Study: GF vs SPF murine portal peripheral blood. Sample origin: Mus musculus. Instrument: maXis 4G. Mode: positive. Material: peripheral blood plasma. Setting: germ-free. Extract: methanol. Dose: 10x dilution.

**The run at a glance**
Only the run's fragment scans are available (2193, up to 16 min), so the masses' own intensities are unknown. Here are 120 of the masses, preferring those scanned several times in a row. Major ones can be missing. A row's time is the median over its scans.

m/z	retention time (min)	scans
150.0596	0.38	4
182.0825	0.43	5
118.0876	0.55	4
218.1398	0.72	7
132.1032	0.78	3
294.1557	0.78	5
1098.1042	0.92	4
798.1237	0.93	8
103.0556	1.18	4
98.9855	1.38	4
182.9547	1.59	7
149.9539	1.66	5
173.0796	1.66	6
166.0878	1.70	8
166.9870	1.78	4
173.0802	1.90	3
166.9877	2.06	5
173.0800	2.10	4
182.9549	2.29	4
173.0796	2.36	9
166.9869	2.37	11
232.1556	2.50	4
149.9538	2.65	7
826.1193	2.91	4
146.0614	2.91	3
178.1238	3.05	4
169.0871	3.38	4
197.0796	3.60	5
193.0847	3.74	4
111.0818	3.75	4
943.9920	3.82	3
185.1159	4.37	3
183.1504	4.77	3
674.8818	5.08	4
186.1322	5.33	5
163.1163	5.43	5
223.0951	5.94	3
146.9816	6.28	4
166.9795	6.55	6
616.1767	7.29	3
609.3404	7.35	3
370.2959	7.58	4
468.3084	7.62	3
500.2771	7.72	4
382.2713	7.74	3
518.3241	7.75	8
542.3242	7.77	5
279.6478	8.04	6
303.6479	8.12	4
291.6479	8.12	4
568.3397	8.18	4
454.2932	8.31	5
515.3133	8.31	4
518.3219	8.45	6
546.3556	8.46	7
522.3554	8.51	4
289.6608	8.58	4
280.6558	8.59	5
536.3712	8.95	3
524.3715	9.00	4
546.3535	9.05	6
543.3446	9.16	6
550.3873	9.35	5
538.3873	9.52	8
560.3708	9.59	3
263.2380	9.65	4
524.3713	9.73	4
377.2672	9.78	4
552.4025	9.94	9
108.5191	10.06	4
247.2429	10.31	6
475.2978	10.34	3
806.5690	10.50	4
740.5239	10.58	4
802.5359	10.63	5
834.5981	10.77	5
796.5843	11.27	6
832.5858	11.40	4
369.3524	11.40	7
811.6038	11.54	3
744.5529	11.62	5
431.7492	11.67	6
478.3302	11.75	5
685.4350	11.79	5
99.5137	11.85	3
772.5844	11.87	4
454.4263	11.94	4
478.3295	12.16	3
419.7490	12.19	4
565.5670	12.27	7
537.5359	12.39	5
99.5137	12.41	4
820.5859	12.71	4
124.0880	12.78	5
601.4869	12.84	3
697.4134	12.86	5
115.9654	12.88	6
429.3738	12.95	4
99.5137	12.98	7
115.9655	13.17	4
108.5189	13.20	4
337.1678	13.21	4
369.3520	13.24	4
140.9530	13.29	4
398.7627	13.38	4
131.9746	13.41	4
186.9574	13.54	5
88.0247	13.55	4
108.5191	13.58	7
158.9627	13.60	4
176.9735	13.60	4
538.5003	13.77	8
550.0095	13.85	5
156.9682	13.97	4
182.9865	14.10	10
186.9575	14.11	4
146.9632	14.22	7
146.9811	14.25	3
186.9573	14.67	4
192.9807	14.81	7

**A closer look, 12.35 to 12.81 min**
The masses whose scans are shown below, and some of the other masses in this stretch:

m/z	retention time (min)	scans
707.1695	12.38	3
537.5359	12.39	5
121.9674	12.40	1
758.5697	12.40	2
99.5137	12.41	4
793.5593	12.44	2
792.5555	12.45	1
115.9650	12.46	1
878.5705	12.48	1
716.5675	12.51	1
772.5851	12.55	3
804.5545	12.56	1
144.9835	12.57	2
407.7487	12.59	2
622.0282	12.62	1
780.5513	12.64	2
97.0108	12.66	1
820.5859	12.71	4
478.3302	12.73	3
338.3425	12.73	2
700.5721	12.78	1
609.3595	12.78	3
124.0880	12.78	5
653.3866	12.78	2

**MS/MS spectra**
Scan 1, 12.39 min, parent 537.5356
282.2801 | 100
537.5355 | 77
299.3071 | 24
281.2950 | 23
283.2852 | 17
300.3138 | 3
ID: Ranked ion formulas (unconfirmed): C34H69N2O2+, score 0.22.

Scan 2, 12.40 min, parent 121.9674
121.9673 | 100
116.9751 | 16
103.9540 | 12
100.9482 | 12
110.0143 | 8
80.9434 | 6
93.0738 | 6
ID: Reads as inorganic or metal-containing ion. Confidence 0.65.

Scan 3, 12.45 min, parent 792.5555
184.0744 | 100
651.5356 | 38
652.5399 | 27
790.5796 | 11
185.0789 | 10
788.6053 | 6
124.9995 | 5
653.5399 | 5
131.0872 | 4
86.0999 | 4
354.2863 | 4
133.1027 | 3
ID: The ion is C45H79NO8P+. Confidence 0.90. Likely class: Glycerophospholipids. A better scan would help confirm this.

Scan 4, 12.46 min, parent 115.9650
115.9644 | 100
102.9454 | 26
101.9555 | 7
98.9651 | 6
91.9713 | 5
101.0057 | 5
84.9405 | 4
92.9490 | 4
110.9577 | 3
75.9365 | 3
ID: Reads as inorganic or metal-containing ion. A better scan would help confirm this. Confidence 0.71.

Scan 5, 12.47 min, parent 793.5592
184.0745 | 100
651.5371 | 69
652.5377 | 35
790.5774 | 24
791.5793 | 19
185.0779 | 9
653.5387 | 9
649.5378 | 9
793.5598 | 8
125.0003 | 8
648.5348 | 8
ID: Best ion formula, uncertain: C45H79NO8P+. What was isolated is the M+1 isotope of that ion. Confidence 0.72.

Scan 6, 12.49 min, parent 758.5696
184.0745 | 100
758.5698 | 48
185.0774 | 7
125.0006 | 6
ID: PC 34:2, C42H80NO8P, [M+H]+; phosphatidylcholine by its class-specific fragments.

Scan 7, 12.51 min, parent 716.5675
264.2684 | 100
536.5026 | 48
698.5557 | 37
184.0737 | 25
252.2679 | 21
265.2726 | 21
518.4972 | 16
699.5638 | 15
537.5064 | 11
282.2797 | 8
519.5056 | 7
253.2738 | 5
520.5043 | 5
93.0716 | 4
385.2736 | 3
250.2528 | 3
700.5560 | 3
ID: The ion is C40H78NO9+. A better scan would help confirm this.

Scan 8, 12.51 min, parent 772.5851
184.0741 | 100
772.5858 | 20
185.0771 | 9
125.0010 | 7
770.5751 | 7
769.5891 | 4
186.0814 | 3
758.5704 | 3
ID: The ion is C43H83NO8P+. Confidence 0.99. Likely class: Glycerophospholipids.

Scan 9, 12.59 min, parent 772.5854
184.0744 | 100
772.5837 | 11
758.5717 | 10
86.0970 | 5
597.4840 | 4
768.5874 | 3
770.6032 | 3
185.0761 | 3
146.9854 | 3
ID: Assigned product ions: 758.5717 C42H81NO8P+, 184.0744 C5H15NO4P+, 86.0970 C5H12N+. Ion C43H83NO8P+, likely [M+H]+ of C43H82NO8P; structure open. Confidence 0.96. Likely class: Glycerophospholipids.

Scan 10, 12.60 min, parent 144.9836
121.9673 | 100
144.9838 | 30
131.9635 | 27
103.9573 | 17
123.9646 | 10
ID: Likely chromium adduct ion: CrC2H7NO3+. A better scan would help confirm this. Confidence 0.81.

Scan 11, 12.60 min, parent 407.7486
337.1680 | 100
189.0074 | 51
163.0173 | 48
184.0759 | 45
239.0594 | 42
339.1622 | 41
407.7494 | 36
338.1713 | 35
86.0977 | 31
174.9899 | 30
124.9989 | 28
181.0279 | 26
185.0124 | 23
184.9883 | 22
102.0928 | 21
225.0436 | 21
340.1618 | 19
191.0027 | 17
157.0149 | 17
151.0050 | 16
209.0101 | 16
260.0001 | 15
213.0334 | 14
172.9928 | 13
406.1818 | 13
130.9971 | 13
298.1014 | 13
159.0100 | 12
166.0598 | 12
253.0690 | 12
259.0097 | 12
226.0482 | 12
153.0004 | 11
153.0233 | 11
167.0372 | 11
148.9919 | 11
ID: No annotation.

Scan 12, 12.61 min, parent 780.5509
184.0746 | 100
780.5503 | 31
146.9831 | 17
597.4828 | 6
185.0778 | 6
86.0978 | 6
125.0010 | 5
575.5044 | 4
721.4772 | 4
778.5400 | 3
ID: Fragments: 575.5044 C35H68NaO4+, 146.9831 C2H5NaO4P+, 86.0978 C5H12N+. Best ion formula, uncertain: C42H80NNaO8P+. Confidence 0.62. Likely class: Glycerophospholipids.

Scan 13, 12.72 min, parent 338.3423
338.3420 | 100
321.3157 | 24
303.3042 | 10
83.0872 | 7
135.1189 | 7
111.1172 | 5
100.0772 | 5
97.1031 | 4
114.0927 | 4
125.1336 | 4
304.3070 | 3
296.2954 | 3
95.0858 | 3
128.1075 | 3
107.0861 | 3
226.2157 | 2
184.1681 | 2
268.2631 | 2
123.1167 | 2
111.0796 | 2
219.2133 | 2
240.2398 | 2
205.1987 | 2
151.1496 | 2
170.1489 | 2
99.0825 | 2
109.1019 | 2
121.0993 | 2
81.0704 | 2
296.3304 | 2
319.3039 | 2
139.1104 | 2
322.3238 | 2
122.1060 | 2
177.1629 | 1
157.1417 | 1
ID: Unknown.

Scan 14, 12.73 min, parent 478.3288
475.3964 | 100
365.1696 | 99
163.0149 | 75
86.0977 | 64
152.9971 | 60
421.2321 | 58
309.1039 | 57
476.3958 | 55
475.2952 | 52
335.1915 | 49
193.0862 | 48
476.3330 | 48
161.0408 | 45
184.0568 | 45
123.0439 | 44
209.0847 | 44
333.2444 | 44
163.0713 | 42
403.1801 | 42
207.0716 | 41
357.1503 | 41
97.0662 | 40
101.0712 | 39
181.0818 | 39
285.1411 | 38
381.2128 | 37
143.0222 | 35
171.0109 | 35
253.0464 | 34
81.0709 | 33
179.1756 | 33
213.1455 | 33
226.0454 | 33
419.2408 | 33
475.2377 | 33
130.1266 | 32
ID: Best ion formula, uncertain: C24H49NO6P+. A better scan would help confirm this.

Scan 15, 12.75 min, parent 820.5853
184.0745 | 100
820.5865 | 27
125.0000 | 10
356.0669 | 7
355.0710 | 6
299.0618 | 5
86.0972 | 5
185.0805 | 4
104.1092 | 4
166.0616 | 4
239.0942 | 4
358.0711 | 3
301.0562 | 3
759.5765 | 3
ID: The ion is C47H83NO8P+. Confidence 0.99.

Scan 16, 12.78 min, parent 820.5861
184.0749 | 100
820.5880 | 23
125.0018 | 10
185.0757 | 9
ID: Fragment formulas: 184.0749 C5H15NO4P+, 125.0018 C2H6O4P+. The ion is C47H83NO8P+. Confidence 1.00. Likely class: Glycerophospholipids.

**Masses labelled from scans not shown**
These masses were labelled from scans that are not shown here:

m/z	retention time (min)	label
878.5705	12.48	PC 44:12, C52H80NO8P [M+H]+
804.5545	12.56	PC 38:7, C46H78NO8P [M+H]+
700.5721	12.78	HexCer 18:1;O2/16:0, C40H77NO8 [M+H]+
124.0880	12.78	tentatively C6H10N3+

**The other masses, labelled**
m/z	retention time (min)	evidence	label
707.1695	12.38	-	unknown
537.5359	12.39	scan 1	unknown
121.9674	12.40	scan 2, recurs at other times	probably an inorganic or metal-containing ion (perhaps background, or a peak's tail)
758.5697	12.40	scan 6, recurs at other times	PC 34:2, C42H80NO8P [M+H]+ (perhaps background, or a peak's tail)
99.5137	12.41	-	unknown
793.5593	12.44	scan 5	perhaps an isotope peak of C45H79NO8P+
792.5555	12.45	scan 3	probably C45H79NO8P+
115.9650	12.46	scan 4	probably an inorganic or metal-containing ion
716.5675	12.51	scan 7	probably C40H78NO9+
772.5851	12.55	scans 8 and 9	probably C43H82NO8P [M+H]+
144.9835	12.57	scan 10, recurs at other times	probably a chromium adduct ion (perhaps background, or a peak's tail)
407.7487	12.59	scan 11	unknown
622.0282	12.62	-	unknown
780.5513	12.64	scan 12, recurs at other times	tentatively C42H80NNaO8P+ (perhaps background, or a peak's tail)
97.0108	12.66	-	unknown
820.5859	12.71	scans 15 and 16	C47H83NO8P+
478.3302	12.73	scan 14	tentatively C24H49NO6P+
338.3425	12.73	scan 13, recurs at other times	unknown (perhaps background, or a peak's tail)
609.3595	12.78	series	likely an ethoxylated polymer, one of a series 44.026 Da apart in neutral mass
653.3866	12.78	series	likely an ethoxylated polymer, one of a series 44.026 Da apart in neutral mass